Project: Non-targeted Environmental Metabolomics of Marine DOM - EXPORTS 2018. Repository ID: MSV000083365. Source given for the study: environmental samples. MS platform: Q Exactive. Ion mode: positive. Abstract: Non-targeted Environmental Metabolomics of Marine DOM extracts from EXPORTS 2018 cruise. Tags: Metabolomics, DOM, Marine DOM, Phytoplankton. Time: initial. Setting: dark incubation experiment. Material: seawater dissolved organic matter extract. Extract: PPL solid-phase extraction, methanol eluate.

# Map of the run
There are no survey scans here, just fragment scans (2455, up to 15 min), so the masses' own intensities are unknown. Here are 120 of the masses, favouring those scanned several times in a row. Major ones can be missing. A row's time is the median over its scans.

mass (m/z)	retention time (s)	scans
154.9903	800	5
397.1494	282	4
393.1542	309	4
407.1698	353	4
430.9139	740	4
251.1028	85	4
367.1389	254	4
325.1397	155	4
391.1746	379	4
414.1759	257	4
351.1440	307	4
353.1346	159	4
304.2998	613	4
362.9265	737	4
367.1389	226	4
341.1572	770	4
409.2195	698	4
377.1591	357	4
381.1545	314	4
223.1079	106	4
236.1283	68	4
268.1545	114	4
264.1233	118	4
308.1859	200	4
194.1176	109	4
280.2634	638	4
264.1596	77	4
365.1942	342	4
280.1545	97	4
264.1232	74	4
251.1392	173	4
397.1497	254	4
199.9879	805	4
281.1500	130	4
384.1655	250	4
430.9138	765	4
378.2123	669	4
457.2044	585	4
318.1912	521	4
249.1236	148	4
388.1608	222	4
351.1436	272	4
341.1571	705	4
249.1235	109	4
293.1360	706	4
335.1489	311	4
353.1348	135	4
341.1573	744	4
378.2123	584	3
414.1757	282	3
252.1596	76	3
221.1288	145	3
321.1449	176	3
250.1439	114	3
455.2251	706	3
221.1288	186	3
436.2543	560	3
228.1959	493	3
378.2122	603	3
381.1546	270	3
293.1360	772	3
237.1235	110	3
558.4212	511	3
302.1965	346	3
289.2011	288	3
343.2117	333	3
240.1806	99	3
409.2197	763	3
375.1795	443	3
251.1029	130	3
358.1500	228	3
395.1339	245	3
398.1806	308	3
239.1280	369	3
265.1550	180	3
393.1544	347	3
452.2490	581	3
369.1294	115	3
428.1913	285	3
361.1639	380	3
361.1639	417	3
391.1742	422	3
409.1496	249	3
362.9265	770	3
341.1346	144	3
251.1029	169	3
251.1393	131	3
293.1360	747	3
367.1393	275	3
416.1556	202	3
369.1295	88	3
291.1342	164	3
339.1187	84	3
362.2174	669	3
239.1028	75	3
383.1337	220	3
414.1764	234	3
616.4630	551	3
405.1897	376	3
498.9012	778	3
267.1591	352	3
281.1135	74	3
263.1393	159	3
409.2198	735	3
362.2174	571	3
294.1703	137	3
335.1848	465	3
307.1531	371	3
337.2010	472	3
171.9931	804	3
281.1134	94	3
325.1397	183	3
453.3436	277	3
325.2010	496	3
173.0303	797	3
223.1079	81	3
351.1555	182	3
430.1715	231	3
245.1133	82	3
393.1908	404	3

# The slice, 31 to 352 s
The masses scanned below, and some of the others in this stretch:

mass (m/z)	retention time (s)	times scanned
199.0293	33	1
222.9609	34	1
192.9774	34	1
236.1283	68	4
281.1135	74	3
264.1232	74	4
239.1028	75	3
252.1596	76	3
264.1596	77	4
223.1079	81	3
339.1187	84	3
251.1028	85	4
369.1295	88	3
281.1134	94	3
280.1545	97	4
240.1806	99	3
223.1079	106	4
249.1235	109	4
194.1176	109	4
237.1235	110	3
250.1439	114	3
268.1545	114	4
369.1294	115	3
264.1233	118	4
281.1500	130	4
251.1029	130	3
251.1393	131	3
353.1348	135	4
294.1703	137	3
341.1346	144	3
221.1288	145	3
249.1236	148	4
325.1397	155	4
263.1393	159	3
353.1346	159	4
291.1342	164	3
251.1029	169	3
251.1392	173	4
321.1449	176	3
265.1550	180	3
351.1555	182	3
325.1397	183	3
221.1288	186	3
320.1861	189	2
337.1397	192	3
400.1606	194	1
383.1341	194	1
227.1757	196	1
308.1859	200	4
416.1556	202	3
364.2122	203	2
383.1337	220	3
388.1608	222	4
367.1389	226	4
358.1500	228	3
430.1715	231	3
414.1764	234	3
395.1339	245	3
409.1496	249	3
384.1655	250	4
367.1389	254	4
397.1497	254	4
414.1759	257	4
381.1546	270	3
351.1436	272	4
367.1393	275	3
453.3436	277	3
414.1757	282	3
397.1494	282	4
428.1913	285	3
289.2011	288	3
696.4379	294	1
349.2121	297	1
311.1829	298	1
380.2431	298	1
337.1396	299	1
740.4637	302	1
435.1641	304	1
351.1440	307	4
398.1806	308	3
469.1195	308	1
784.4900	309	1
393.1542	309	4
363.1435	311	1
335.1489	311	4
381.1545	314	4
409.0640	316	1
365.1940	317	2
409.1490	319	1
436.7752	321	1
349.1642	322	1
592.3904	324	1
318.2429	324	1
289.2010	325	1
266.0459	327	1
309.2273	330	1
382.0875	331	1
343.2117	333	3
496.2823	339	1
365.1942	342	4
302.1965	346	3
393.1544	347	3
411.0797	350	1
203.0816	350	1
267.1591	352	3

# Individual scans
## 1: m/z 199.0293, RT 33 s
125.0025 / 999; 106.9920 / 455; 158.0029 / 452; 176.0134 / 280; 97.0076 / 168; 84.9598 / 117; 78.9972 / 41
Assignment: Likely calcium adduct ion: CaC8H7N4+.

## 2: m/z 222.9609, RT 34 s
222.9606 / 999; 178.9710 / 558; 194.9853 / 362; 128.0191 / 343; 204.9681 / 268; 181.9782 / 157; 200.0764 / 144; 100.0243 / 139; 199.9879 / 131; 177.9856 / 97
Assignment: Reads as inorganic or metal-containing ion. A better scan would help confirm this.

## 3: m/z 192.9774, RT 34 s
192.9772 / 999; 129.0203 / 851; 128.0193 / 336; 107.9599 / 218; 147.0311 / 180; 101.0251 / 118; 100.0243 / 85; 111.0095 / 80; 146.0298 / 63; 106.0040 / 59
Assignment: Likely calcium adduct ion: CaC3H4N3O3Na+. A better scan would help confirm this.

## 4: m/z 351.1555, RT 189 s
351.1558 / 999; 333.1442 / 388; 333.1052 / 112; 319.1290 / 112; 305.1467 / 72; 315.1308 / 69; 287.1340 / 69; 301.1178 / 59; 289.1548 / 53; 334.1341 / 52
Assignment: Ion formula probably C17H23N2O6+.
Peaks:
  289.1548: C16H21N2O3+ (CH2O3 lost)
  301.1178: C16H17N2O4+
  319.1290: C16H19N2O5+ (CH4O lost)
  333.1442: C17H21N2O5+ (H2O lost)
  351.1558: C17H23N2O6+ precursor

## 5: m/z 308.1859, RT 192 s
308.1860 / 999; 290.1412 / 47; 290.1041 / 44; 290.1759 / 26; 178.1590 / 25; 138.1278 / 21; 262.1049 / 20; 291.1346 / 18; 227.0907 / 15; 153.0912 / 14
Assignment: Ion formula probably C17H26NO4+. A better scan would help confirm this.

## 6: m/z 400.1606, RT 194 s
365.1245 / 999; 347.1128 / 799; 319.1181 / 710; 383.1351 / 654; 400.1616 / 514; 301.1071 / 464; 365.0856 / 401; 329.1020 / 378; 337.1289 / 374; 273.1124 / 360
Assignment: Ion C18H26NO9+, likely [M+NH4]+ of C18H22O9; structure open.
Peaks:
  273.1124: C16H17O4+
  301.1071: C17H17O5+
  319.1181: C17H19O6+
  329.1020: C18H17O6+
  337.1289: C17H21O7+ (CH5NO2 lost)
  347.1128: C18H19O7+ (2 H2O + NH3 lost)
  400.1616: C18H26NO9+ precursor

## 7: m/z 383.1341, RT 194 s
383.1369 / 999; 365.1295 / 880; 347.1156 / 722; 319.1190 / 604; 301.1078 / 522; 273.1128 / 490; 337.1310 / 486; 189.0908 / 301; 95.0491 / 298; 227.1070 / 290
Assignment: Mass differences fit CH2O2 + H2O to 319.1190. Fragments with one fitting formula: 95.0491 C6H7O+.

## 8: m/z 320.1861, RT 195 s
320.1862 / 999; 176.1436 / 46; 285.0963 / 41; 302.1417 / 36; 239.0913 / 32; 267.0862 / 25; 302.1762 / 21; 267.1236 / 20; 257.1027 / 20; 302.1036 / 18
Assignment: Ion formula probably C18H26NO4+. A better scan would help confirm this.

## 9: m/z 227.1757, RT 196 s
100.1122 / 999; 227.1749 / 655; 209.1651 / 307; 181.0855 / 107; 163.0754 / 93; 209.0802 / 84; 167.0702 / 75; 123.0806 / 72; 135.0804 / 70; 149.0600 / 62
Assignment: Ion formula probably C12H23N2O2+.
Peaks:
  100.1122: C6H14N+
  135.0804: C9H11O+
  209.1651: C12H21N2O+ (H2O lost)
  227.1749: C12H23N2O2+ precursor

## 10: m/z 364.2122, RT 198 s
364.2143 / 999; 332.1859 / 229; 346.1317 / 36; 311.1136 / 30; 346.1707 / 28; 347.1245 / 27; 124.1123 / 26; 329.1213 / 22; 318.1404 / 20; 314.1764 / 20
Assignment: Tentative formulas, best first: C20H30NO5+ 0.73. The first would be C20H29NO5 as [M+H]+. Assuming C20H30NO5+: peaks explained: 332.1859 C19H26NO4+, 124.1123 C8H14N+. Mass differences fit CH4O to 332.1859.

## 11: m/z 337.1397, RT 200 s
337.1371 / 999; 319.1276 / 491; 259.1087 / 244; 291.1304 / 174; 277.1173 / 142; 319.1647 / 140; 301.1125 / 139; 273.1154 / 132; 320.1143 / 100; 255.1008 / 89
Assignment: Mass differences fit NH3 to 320.1143.

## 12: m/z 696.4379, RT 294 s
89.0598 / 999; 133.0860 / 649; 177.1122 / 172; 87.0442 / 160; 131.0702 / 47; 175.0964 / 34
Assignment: Likely HO-PEG15-OH, OCCOCCOCCOCCOCCOCCOCCOCCOCCOCCOCCOCCOCCOCCOCCO (C30H62O16, [M+NH4]+).
Chance of each structure for C30H62O16 [M+NH4]+:
  HO-PEG15-OH, OCCOCCOCCOCCOCCOCCOCCOCCOCCOCCOCCOCCOCCOCCOCCO: 0.89
  something else: 0.11
Peaks:
  87.0442: C4H7O2+
  89.0598: C4H9O2+
  131.0702: C6H11O3+
  133.0860: C6H13O3+
  177.1122: C8H17O4+

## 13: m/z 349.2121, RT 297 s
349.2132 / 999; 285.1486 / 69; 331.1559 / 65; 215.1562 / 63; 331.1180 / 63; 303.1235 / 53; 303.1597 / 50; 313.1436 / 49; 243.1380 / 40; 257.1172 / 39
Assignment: Likely calcium adduct ion: CaC13H33N4O4+.

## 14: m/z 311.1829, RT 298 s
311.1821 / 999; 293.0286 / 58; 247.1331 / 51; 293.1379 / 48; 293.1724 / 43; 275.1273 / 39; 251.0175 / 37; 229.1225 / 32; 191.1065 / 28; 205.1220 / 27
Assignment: Ion formula probably C15H28NaO5+. A better scan would help confirm this.

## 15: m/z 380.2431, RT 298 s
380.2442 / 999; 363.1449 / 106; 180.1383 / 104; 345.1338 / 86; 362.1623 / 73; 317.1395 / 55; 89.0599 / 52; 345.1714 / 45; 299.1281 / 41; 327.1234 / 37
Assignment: Likely calcium adduct ion: CaC15H38N3O5+.

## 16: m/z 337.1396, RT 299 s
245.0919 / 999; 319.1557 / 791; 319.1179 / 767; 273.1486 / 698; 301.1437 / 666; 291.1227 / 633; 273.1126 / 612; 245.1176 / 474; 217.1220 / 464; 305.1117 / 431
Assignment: Composition C16H21N2O6+; not identified further. A better scan would help confirm this.
Peaks:
  217.1220: C14H17O2+
  245.0919: C13H13N2O3+ (C3H8O3 lost)
  245.1176: C15H17O3+ (CH4N2O3 lost)

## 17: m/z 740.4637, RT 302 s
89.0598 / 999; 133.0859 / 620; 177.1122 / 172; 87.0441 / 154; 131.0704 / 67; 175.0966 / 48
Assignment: Likely HO-PEG16-OH, OCCOCCOCCOCCOCCOCCOCCOCCOCCOCCOCCOCCOCCOCCOCCOCCO (C32H66O17, [M+NH4]+). Class: Organooxygen compounds.
Chance of each structure for C32H66O17 [M+NH4]+:
  HO-PEG16-OH, OCCOCCOCCOCCOCCOCCOCCOCCOCCOCCOCCOCCOCCOCCOCCOCCO: 0.83
  something else: 0.17
Peaks:
  87.0441: C4H7O2+
  89.0598: C4H9O2+
  131.0704: C6H11O3+
  133.0859: C6H13O3+
  175.0966: C8H15O4+
  177.1122: C8H17O4+

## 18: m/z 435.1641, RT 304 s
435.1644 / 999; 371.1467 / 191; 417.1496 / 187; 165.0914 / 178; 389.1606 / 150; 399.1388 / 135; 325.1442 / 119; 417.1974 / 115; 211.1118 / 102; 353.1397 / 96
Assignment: Ion formula probably C22H27O9+. A better scan would help confirm this.
Peaks:
  165.0914: C10H13O2+
  211.1118: C15H15O+
  325.1442: C20H21O4+
  389.1606: C21H25O7+ (CH2O2 lost)
  435.1644: C22H27O9+ precursor

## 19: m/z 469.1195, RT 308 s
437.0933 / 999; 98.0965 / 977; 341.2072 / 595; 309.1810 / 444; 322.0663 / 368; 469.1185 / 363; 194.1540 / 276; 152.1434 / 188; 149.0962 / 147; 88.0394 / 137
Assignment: Mass differences fit CH4O to 437.0933. Fragments with one fitting formula: 152.1434 C10H18N+, 149.0962 C10H13O+, 98.0965 C6H12N+, 88.0394 C3H6NO2+.

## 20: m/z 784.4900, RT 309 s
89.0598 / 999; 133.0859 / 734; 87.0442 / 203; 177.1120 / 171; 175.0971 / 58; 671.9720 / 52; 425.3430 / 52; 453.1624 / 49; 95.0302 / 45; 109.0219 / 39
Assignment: Likely HO-PEG17-OH, OCCOCCOCCOCCOCCOCCOCCOCCOCCOCCOCCOCCOCCOCCOCCOCCOCCO (C34H70O18, [M+NH4]+). Class: Organooxygen compounds.
Chance of each structure for C34H70O18 [M+NH4]+:
  HO-PEG17-OH, OCCOCCOCCOCCOCCOCCOCCOCCOCCOCCOCCOCCOCCOCCOCCOCCOCCO: 0.87
  something else: 0.13
Peaks:
  87.0442: C4H7O2+
  89.0598: C4H9O2+
  133.0859: C6H13O3+
  175.0971: C8H15O4+
  177.1120: C8H17O4+

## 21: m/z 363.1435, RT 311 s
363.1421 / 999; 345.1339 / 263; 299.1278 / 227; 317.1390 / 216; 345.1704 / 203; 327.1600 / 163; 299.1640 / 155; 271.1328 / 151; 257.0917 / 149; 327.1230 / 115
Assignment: Composition C19H23O7+; not identified further.
Peaks:
  271.1328: C17H19O3+ (C2H4O4 lost)
  299.1278: C18H19O4+ (CH2O2 + H2O lost)
  317.1390: C18H21O5+ (CH2O2 lost)
  327.1230: C19H19O5+ (2 H2O lost)
  345.1339: C19H21O6+ (H2O lost)
  363.1421: C19H23O7+ precursor

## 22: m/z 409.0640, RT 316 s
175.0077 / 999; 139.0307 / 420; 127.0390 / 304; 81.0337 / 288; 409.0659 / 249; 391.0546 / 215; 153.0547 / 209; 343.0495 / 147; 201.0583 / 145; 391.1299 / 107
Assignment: Mass differences fit H2O to 391.0546. Fragments with one fitting formula: 153.0547 C8H9O3+, 127.0390 C6H7O3+, 81.0337 C5H5O+.

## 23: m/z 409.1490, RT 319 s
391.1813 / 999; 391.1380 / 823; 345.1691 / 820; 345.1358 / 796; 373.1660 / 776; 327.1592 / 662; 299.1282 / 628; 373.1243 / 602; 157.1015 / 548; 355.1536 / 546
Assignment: Ion C20H25O9+, likely [M+H]+ of C20H24O9; structure open.
Peaks:
  157.1015: C12H13+
  299.1282: C18H19O4+
  391.1380: C20H23O8+ (H2O lost)

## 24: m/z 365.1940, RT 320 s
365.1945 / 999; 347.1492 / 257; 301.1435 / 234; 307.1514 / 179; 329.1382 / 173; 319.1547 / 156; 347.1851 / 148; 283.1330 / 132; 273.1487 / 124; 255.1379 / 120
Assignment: Composition C18H30NaO6+; not identified further. A better scan would help confirm this.

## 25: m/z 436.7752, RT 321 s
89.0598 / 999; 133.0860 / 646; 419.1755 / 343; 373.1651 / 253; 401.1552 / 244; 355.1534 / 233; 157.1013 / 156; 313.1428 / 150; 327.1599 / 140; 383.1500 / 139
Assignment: Fragments with one fitting formula: 157.1013 C12H13+, 133.0860 C6H13O3+, 89.0598 C4H9O2+.

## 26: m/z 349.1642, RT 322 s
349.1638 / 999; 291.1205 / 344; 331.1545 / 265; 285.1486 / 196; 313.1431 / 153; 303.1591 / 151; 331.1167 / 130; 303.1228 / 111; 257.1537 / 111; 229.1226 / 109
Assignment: Ion C19H25O6+, likely [M+H]+ of C19H24O6; structure open.
Peaks:
  229.1226: C15H17O2+
  257.1537: C17H21O2+ (C2H4O4 lost)
  285.1486: C18H21O3+ (CH2O2 + H2O lost)
  303.1228: C17H19O5+ (C2H6O lost)
  303.1591: C18H23O4+ (CH2O2 lost)
  313.1431: C19H21O4+ (2 H2O lost)
  331.1545: C19H23O5+ (H2O lost)
  349.1638: C19H25O6+ precursor

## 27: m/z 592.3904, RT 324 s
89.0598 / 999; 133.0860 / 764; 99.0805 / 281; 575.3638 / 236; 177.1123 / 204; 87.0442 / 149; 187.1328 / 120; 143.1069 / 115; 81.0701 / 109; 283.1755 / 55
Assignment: Ion C26H58NO13+, likely [M+NH4]+ of C26H54O13; structure open. Class: Organooxygen compounds.
Peaks:
  81.0701: C6H9+
  87.0442: C4H7O2+
  89.0598: C4H9O2+
  99.0805: C6H11O+
  133.0860: C6H13O3+
  143.1069: C8H15O2+
  177.1123: C8H17O4+
  187.1328: C10H19O3+
  283.1755: C12H27O7+
  575.3638: C26H55O13+ (NH3 lost)

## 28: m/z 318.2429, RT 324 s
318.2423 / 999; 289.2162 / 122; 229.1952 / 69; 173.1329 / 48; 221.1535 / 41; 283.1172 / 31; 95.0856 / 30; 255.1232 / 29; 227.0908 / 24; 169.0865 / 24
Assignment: Ion C20H32NO2+, likely [M+H]+ of C20H31NO2; structure open.
Peaks:
  95.0856: C7H11+
  173.1329: C13H17+
  221.1535: C14H21O2+ (C6H11N lost)
  229.1952: C17H25+ (C3H7NO2 lost)
  289.2162: C19H29O2+ (CH3N lost)
  318.2423: C20H32NO2+ precursor

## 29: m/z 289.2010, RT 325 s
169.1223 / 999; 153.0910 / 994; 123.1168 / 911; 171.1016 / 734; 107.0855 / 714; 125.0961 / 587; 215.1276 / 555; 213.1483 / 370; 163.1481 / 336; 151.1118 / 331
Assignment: Ion C15H29O5+, likely [M+H]+ of C15H28O5; structure open.
Peaks:
  107.0855: C8H11+
  123.1168: C9H15+
  125.0961: C8H13O+
  151.1118: C10H15O+
  153.0910: C9H13O2+
  163.1481: C12H19+
  169.1223: C10H17O2+
  171.1016: C9H15O3+
  213.1483: C12H21O3+ (C3H8O2 lost)
  215.1276: C11H19O4+ (C4H10O lost)

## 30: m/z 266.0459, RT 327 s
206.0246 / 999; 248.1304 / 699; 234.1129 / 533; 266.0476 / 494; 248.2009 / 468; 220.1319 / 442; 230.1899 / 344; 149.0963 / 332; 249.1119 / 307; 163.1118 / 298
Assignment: Mass differences fit C2H4O2 to 206.0246.

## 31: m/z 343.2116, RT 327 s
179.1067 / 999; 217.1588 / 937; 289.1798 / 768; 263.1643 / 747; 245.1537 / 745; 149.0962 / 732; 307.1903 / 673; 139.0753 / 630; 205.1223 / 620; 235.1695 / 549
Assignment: Composition C18H31O6+; not identified further.
Peaks:
  139.0753: C8H11O2+
  149.0962: C10H13O+
  179.1067: C11H15O2+
  217.1588: C15H21O+
  235.1695: C15H23O2+
  245.1537: C16H21O2+
  263.1643: C16H23O3+
  289.1798: C18H25O3+ (3 H2O lost)
  307.1903: C18H27O4+ (2 H2O lost)

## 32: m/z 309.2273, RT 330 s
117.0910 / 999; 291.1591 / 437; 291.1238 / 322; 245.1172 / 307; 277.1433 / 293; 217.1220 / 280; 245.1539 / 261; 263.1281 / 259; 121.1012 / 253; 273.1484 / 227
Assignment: Ion C15H33O6+, likely [M+H]+ of C15H32O6; structure open.

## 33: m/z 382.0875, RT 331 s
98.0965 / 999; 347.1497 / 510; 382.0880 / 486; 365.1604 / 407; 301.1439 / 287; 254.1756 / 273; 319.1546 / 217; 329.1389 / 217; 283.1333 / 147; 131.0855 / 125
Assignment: Fragments with one fitting formula: 131.0855 C10H11+, 98.0965 C6H12N+.

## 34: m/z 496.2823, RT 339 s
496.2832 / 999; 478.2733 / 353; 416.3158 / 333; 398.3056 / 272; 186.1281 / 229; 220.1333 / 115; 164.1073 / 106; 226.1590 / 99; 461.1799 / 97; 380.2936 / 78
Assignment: The ion is best explained as C26H43NO6P+.
Peaks:
  164.1073: C10H14NO+
  186.1281: C13H16N+
  220.1333: C13H18NO2+
  226.1590: C16H20N+
  398.3056: C26H40NO2+ (H3PO4 lost)
  416.3158: C26H42NO3+ (HPO3 lost)
  478.2733: C26H41NO5P+ (H2O lost)
  496.2832: C26H43NO6P+ precursor

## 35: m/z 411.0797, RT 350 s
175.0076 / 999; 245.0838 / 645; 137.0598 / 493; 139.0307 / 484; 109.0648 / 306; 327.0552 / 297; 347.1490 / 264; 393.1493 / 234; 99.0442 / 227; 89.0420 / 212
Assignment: Formula C14H12F2N8O3S ([M+H]+), rings plus double bonds: 12. No structure assigned.
Peaks:
  89.0420: C4H9S+
  99.0442: C5H7O2+
  109.0648: C7H9O+
  327.0552: C13H5F2N8O+

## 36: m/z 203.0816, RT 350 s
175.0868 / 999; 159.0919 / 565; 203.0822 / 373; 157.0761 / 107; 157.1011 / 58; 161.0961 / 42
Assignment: Composition C11H11N2O2+; not identified further.
Peaks:
  157.0761: C10H9N2+ (CH2O2 lost)
  159.0919: C10H11N2+ (CO2 lost)
  175.0868: C10H11N2O+ (CO lost)
  203.0822: C11H11N2O2+ precursor

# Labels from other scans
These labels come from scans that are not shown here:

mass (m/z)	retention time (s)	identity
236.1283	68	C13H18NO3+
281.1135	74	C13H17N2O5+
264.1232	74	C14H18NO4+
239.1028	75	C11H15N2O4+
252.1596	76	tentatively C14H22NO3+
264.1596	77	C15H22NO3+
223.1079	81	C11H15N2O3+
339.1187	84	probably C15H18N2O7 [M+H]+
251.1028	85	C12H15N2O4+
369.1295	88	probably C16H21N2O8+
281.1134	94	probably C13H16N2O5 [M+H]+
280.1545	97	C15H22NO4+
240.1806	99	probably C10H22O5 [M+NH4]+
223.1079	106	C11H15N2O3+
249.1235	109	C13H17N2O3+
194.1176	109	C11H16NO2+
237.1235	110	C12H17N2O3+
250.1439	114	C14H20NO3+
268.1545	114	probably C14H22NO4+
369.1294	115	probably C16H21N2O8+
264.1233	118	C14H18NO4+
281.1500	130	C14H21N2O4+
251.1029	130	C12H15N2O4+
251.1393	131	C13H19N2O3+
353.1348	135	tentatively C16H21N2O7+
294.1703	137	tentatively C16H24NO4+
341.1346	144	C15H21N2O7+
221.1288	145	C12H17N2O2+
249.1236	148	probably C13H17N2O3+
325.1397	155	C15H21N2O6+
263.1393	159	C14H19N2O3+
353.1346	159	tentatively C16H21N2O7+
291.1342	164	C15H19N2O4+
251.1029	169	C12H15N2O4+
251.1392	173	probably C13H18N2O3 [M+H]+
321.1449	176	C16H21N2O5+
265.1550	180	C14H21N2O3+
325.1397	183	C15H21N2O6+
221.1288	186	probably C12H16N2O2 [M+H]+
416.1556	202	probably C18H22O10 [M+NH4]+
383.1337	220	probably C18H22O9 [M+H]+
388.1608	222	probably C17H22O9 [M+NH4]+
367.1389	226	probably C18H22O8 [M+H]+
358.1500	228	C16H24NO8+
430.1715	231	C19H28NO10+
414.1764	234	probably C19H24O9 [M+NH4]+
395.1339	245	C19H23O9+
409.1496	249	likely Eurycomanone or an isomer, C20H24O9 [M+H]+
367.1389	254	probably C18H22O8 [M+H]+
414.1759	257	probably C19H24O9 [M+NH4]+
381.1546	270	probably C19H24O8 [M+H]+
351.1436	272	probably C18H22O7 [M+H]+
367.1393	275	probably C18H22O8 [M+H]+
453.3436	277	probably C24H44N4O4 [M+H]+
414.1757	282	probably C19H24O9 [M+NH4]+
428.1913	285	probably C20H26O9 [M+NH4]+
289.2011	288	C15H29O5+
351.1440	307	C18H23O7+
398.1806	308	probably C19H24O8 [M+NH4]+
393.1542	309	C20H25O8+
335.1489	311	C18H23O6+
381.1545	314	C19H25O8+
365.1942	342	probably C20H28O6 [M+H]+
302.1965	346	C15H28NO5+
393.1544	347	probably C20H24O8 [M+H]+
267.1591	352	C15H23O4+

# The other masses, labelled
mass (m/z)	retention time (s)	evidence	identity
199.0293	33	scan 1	probably a calcium adduct ion
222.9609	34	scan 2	probably an inorganic or metal-containing ion
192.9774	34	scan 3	probably a calcium adduct ion
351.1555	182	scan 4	tentatively C17H23N2O6+
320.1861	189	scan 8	tentatively C18H26NO4+
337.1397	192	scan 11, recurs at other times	unknown (perhaps background, or a peak's tail)
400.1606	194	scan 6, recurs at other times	probably C18H22O9 [M+NH4]+ (perhaps background, or a peak's tail)
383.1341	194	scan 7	unknown
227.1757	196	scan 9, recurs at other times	tentatively C12H23N2O2+ (perhaps background, or a peak's tail)
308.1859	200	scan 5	tentatively C17H26NO4+
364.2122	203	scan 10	unknown
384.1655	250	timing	probably [M+NH4]+ of the molecule that gives 367.1389 (C18H22O8)
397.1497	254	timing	probably [M+H]+ of the molecule that gives 414.1759 (C19H24O9)
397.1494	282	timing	probably [M+H]+ of the molecule that gives 414.1757 (C19H24O9)
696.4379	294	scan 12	likely HO-PEG15-OH, C30H62O16 [M+NH4]+, usually a lab contaminant
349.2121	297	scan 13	probably a calcium adduct ion
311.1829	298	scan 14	tentatively C15H28NaO5+
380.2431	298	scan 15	probably a calcium adduct ion
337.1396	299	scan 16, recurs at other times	probably C16H21N2O6+ (perhaps background, or a peak's tail)
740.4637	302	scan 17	likely HO-PEG16-OH, C32H66O17 [M+NH4]+, usually a lab contaminant
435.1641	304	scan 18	tentatively C22H27O9+
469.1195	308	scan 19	unknown
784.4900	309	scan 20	likely HO-PEG17-OH, C34H70O18 [M+NH4]+, usually a lab contaminant
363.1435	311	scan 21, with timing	probably [M+H-H2O]+ of the molecule that gives 398.1806 (C19H24O8)
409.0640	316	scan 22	unknown
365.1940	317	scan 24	probably C18H30NaO6+
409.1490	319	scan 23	probably C20H24O9 [M+H]+
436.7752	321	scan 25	unknown
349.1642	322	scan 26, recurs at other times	probably C19H24O6 [M+H]+ (perhaps background, or a peak's tail)
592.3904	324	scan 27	probably C26H54O13 [M+NH4]+, in a PEG-type series, so probably a contaminant
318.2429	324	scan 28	probably C20H31NO2 [M+H]+
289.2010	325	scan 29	probably C15H28O5 [M+H]+
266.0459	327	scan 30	unknown
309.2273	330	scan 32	probably C15H32O6 [M+H]+
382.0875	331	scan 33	unknown
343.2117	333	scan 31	C18H31O6+
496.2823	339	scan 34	C26H43NO6P+
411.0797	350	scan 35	probably C14H12F2N8O3S [M+H]+
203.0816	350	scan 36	C11H11N2O2+

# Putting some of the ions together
- At 254 s, 2 masses probably come from one molecule, C18H22O8: 367.1389 [M+H]+ and 384.1655 [M+NH4]+.
- At 257 s, 2 masses probably come from one molecule, C19H24O9: 414.1759 [M+NH4]+ and 397.1497 [M+H]+.
- At 282 s, 2 masses probably come from one molecule, C19H24O9: 414.1757 [M+NH4]+ and 397.1494 [M+H]+.
- At 308 s, 2 masses probably come from one molecule, C19H24O8: 398.1806 [M+NH4]+ and 363.1435 [M+H-H2O]+.